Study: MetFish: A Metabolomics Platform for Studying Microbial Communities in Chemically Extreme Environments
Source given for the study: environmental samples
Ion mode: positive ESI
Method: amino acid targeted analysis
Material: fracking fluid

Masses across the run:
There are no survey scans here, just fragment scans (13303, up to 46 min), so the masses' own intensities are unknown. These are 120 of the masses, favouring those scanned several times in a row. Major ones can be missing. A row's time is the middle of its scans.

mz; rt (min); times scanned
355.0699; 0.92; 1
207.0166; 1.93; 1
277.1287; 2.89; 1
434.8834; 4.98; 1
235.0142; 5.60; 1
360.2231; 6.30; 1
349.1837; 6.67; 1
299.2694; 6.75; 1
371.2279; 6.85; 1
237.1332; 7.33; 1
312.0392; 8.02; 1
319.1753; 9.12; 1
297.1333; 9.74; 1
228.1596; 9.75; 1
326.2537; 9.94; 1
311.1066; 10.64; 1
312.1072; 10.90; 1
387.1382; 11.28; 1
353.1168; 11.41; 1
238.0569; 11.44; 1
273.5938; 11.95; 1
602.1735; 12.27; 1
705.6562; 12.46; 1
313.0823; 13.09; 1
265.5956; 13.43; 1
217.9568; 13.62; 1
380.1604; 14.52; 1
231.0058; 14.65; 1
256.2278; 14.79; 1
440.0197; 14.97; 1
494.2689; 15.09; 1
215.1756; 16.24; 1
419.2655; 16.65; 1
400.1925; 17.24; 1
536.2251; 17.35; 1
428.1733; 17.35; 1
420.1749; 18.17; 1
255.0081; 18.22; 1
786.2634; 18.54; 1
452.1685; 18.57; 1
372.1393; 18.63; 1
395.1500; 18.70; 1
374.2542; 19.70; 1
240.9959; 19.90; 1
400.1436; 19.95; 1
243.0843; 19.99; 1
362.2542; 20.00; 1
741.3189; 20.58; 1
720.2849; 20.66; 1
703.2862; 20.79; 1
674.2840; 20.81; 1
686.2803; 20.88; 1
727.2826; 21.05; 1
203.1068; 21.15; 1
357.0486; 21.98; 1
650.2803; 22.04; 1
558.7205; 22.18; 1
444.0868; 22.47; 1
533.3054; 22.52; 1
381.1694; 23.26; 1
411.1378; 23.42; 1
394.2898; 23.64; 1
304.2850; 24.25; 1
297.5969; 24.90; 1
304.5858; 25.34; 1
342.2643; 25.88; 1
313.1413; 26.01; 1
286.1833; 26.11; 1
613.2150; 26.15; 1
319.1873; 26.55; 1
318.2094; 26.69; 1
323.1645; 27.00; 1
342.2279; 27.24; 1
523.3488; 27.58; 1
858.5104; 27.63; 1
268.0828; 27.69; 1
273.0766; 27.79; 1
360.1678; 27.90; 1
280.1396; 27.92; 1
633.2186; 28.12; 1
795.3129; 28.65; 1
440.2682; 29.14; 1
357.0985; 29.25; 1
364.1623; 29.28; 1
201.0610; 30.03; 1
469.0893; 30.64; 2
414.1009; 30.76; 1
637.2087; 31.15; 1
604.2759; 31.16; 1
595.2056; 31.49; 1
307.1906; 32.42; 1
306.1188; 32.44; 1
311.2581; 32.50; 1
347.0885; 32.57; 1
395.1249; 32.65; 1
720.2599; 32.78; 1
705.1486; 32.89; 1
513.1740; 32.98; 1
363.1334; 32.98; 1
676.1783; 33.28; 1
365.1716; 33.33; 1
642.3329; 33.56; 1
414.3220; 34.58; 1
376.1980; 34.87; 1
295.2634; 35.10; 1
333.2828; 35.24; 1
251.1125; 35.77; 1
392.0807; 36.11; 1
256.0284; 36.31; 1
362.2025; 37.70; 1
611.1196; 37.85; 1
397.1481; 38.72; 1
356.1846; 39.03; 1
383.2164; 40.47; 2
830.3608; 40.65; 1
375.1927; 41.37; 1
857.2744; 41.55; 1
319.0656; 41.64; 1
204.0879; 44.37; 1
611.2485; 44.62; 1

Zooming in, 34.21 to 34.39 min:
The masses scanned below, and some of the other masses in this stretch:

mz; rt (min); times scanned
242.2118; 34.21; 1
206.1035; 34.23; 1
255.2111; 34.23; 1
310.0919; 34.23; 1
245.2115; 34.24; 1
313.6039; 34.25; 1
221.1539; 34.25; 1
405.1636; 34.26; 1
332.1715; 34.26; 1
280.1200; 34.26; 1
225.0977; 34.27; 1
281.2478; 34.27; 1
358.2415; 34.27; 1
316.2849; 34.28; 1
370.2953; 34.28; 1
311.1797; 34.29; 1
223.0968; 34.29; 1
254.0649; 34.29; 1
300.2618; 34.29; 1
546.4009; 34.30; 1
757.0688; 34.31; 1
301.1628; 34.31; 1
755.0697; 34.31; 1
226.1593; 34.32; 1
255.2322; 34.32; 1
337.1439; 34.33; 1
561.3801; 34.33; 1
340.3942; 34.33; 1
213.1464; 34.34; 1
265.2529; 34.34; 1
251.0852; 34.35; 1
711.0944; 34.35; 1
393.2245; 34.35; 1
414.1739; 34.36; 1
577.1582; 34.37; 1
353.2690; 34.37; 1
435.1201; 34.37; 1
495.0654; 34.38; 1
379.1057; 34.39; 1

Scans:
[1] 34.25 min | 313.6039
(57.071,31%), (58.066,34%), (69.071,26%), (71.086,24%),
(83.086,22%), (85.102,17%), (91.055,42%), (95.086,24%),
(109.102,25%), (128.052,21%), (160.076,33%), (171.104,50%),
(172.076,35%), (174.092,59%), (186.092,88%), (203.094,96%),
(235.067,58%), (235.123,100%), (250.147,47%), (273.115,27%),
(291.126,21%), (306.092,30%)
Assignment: Low-mass fragments fit 109.102 C8H13+, 95.086 C7H11+, 91.055 C7H7+, 85.102 C6H13+, 83.086 C6H11+, 71.086 C5H11+, 69.071 C5H9+, 58.066 C3H8N+, 57.071 C4H9+. Often a marker: 91.055 (benzyl or tropylium); isomers are possible.

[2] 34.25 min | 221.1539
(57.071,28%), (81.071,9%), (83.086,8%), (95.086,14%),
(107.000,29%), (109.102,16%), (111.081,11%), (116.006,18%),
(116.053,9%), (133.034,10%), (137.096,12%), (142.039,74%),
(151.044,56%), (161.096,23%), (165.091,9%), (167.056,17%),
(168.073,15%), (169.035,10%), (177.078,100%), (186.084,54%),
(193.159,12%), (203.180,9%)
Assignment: Tentative composition C14H21O2+. Some main peaks are unassigned, so the spectrum may be mixed.

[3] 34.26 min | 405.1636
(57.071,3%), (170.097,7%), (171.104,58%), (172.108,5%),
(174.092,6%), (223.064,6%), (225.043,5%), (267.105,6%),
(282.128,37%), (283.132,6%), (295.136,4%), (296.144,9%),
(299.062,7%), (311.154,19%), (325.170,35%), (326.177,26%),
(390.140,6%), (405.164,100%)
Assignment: C24H25N2O2S+; most likely C24H24N2O2S as [M+H]+. No structure assigned. Estimated probability 0.70. Class: Naphthalenes.
Candidates for C24H24N2O2S [M+H]+, with the chance of each:
  CN(C)c1cccc2c(S(=O)(=O)c3cccc4c(N(C)C)cccc34)cccc12 (30%)
  something else (70%)
Peaks:
  m/z 57.071 C4H9+
  m/z 223.064 C14H9NO2+•
  m/z 282.128 C21H16N+ (loss of C3H9NO2S)
  m/z 296.144 C22H18N+ (loss of C2H7NO2S)
  m/z 390.140 C23H22N2O2S+•
  m/z 405.164 precursor

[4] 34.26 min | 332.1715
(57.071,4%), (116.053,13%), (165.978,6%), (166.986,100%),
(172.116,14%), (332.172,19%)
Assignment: Tentative formulas, best first: C16H30NO2S2+ 0.67. Top candidate: [M+H]+ of C16H29NO2S2. Under C16H30NO2S2+: fragment formulas: 172.116 C9H18NS+, 116.053 C5H10NS+, 57.071 C4H9+.

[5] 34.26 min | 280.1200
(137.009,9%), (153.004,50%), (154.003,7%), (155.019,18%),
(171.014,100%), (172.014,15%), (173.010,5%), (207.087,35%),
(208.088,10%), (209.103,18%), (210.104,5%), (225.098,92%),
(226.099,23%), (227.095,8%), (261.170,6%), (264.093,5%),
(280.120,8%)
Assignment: Tentative composition C14H19N2O2S+. The selected precursor is its M+1 isotope peak.

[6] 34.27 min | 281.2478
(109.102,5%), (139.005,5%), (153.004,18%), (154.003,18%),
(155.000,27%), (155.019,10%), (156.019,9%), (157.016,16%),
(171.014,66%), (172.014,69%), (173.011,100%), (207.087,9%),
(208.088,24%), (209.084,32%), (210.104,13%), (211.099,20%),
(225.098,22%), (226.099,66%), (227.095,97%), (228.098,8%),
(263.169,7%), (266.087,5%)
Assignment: Ion formula C18H33O2+; adduct and structure open. Another ion of the same compound would help confirm this. Some main peaks are unassigned, so the spectrum may be mixed.

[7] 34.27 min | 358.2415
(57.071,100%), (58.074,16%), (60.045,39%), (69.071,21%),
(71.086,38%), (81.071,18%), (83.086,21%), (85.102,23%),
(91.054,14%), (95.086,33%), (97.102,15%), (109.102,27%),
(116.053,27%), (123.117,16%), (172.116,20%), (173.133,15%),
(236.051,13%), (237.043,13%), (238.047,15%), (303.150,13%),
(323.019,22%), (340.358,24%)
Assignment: Ion formula C19H36NO3S+; adduct and structure open. Estimated probability 0.93.
Peaks:
  m/z 57.071 C4H9+
  m/z 69.071 C5H9+
  m/z 71.086 C5H11+
  m/z 81.071 C6H9+
  m/z 83.086 C6H11+
  m/z 85.102 C6H13+
  m/z 91.054 C7H7+
  m/z 95.086 C7H11+
  m/z 97.102 C7H13+
  m/z 109.102 C8H13+
  m/z 123.117 C9H15+
  m/z 172.116 C9H18NS+ (loss of C10H18O3)
  m/z 173.133 C13H17+

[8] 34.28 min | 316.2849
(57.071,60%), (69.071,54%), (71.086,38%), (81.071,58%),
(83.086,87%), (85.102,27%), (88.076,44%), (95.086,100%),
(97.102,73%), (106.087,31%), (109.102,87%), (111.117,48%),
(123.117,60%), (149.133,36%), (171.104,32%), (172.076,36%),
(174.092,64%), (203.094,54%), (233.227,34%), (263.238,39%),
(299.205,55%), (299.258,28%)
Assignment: Ion formula C18H38NO3+; adduct and structure open. Estimated probability 1.00.
Peaks:
  m/z 57.071 C4H9+
  m/z 69.071 C5H9+
  m/z 71.086 C5H11+
  m/z 81.071 C6H9+
  m/z 83.086 C6H11+
  m/z 85.102 C6H13+
  m/z 95.086 C7H11+
  m/z 97.102 C7H13+
  m/z 109.102 C8H13+
  m/z 111.117 C8H15+
  m/z 123.117 C9H15+
  m/z 149.133 C11H17+
  m/z 233.227 C17H29+
  m/z 263.238 C18H31O+ (loss of 2 H2O + NH3)

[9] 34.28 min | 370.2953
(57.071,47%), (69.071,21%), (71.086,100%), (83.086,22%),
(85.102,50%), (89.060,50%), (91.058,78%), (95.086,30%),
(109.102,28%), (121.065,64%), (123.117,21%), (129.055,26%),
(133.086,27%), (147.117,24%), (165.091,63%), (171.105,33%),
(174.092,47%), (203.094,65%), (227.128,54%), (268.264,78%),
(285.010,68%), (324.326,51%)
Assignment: Ion formula C21H40NO4+; adduct and structure open. Estimated probability 1.00.
Peaks:
  m/z 57.071 C4H9+
  m/z 69.071 C5H9+
  m/z 71.086 C5H11+
  m/z 83.086 C6H11+
  m/z 85.102 C6H13+
  m/z 95.086 C7H11+
  m/z 109.102 C8H13+
  m/z 121.065 C8H9O+
  m/z 123.117 C9H15+
  m/z 129.055 C6H9O3+
  m/z 147.117 C11H15+
  m/z 165.091 C10H13O2+
  m/z 268.264 C17H34NO+ (loss of C4H6O3)

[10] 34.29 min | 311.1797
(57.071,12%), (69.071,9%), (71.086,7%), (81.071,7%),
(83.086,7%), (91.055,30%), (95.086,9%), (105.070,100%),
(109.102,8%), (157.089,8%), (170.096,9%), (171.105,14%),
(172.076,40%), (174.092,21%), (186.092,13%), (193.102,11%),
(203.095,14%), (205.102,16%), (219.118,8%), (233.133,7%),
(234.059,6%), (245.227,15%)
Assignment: Low-mass fragments fit 109.102 C8H13+, 105.070 C8H9+, 95.086 C7H11+, 91.055 C7H7+, 83.086 C6H11+, 81.071 C6H9+, 71.086 C5H11+, 69.071 C5H9+, 57.071 C4H9+. Often a marker: 91.055 (benzyl or tropylium); isomers are possible.

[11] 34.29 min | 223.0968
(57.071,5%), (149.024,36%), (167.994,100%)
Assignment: C12H15O4+; most likely C12H14O4 as [M+H]+. No structure assigned. Some main peaks are unassigned, so the spectrum may be mixed.

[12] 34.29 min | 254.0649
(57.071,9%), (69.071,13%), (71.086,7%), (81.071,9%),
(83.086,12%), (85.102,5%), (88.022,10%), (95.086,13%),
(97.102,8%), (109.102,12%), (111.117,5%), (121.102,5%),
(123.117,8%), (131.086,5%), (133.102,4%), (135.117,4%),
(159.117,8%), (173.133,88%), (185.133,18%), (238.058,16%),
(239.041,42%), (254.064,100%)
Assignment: Low-mass fragments fit 95.086 C7H11+, 81.071 C6H9+, 71.086 C5H11+, 69.071 C5H9+, 57.071 C4H9+.

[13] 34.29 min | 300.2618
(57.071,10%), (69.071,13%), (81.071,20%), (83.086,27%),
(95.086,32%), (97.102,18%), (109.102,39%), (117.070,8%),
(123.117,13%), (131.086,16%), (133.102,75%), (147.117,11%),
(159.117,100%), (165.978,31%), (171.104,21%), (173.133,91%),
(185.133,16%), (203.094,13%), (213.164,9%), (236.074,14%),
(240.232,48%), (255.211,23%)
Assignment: Tentative composition C18H35O3+. The selected precursor is its M+1 isotope peak. Estimated probability 0.80.

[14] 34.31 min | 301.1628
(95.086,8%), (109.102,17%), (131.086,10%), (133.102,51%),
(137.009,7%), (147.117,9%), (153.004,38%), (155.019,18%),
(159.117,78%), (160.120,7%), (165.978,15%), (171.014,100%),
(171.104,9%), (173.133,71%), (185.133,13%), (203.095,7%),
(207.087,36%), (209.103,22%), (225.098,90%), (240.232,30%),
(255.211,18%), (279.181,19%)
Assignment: Low-mass fragments fit 173.133 C13H17+, 159.117 C12H15+, 147.117 C11H15+, 133.102 C10H13+, 131.086 C10H11+, 109.102 C8H13+, 95.086 C7H11+.

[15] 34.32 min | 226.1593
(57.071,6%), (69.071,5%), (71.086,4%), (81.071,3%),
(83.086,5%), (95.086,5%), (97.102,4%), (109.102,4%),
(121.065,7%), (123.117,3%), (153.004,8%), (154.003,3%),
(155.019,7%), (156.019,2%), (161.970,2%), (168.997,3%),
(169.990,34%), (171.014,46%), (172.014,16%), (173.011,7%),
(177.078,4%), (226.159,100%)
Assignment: Low-mass fragments fit 95.086 C7H11+, 81.071 C6H9+, 71.086 C5H11+, 69.071 C5H9+, 57.071 C4H9+.

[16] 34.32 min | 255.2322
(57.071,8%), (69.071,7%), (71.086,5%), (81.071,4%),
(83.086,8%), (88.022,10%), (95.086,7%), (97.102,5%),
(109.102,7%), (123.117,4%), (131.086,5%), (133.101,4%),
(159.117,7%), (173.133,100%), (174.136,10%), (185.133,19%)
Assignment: Ion formula C16H31O2+; adduct and structure open. Some main peaks are unassigned, so the spectrum may be mixed.

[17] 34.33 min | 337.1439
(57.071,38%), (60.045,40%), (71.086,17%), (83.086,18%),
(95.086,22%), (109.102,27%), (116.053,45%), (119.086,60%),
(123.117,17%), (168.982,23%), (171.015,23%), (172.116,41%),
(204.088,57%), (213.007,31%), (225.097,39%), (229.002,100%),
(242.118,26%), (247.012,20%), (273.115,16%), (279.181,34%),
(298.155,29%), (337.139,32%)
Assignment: Low-mass fragments fit 123.117 C9H15+, 119.086 C9H11+, 109.102 C8H13+, 95.086 C7H11+, 83.086 C6H11+, 71.086 C5H11+, 60.045 C2H6NO+, 57.071 C4H9+.

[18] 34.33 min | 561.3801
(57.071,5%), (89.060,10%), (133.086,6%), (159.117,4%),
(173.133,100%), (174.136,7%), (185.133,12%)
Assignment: Tentative composition C33H53O7+. Estimated probability 0.80.
Peaks:
  m/z 57.071 C4H9+
  m/z 159.117 C12H15+
  m/z 173.133 C13H17+
  m/z 185.133 C14H17+

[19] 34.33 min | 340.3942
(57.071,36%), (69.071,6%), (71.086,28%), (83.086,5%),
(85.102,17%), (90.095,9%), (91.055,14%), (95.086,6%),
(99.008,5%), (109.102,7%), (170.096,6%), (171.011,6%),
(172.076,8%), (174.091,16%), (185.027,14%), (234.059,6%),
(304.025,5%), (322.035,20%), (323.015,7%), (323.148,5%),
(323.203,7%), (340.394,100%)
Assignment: Tentative composition C23H50N+.

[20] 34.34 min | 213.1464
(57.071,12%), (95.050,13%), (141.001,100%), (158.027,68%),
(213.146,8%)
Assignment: Low-mass fragments fit 57.071 C4H9+.

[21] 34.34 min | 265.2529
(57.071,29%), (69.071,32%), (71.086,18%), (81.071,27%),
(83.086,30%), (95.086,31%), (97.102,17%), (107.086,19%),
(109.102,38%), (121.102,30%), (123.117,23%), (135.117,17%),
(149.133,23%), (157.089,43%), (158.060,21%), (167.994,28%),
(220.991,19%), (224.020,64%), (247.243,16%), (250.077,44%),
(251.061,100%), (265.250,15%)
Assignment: Ion formula C18H33O+; adduct and structure open.

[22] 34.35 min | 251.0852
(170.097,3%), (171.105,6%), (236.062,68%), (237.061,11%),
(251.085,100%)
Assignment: [M+H]+ of C12H14N2O2S: Dansylamide, CN(C)c1cccc2c(S(N)(=O)=O)cccc12, or an isomer much like it. Estimated probability 0.98. Class: Naphthalenes.
Candidates for C12H14N2O2S [M+H]+, with the chance of each:
  Dansylamide, CN(C)c1cccc2c(S(N)(=O)=O)cccc12 (48%)
  something else (52%)
Peaks:
  m/z 236.062 C11H12N2O2S+•
  m/z 251.085 precursor

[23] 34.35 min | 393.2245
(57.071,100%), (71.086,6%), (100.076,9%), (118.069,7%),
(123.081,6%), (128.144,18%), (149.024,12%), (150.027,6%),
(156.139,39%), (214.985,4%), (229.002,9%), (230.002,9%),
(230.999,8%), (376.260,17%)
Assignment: Low-mass fragments fit 128.144 C8H18N+, 123.081 C8H11O+, 100.076 C5H10NO+, 71.086 C5H11+, 57.071 C4H9+.

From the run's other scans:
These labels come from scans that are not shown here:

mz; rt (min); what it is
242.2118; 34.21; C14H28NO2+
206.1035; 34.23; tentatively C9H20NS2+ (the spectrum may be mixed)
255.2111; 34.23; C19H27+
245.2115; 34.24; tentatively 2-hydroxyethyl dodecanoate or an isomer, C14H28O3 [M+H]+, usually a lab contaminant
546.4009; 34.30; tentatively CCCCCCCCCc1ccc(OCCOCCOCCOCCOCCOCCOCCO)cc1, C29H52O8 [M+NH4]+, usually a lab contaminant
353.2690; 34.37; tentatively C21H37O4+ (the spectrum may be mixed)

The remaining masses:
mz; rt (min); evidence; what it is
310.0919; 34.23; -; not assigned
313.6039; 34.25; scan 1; not assigned
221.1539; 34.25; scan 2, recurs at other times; tentatively C14H21O2+ (the spectrum may be mixed) (perhaps background, or a peak's tail)
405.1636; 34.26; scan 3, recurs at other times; probably C24H24N2O2S [M+H]+ (perhaps background, or a peak's tail)
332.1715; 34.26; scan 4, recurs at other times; not assigned (perhaps background, or a peak's tail)
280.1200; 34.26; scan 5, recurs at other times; perhaps an isotope peak of C14H19N2O2S+ (perhaps background, or a peak's tail)
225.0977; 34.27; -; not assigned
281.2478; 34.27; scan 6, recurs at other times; probably C18H33O2+ (the spectrum may be mixed) (perhaps background, or a peak's tail)
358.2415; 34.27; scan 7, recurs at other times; C19H36NO3S+ (perhaps background, or a peak's tail)
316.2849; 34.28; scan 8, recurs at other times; C18H38NO3+ (perhaps background, or a peak's tail)
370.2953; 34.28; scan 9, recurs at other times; C21H40NO4+ (perhaps background, or a peak's tail)
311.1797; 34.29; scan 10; not assigned
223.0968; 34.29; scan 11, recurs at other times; probably C12H14O4 [M+H]+ (the spectrum may be mixed) (perhaps background, or a peak's tail)
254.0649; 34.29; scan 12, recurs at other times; not assigned (perhaps background, or a peak's tail)
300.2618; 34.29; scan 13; perhaps an isotope peak of C18H35O3+
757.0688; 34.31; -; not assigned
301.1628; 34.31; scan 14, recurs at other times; not assigned (perhaps background, or a peak's tail)
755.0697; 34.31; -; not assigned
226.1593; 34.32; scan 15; not assigned
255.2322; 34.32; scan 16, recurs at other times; probably C16H31O2+ (the spectrum may be mixed) (perhaps background, or a peak's tail)
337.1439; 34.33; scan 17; not assigned
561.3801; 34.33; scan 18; tentatively C33H53O7+
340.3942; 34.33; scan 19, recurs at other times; tentatively C23H50N+ (perhaps background, or a peak's tail)
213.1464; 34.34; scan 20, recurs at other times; not assigned (perhaps background, or a peak's tail)
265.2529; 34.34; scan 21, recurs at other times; probably C18H33O+ (perhaps background, or a peak's tail)
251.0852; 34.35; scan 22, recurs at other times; Dansylamide or an isomer, C12H14N2O2S [M+H]+ (perhaps background, or a peak's tail)
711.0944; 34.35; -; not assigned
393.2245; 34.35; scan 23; not assigned
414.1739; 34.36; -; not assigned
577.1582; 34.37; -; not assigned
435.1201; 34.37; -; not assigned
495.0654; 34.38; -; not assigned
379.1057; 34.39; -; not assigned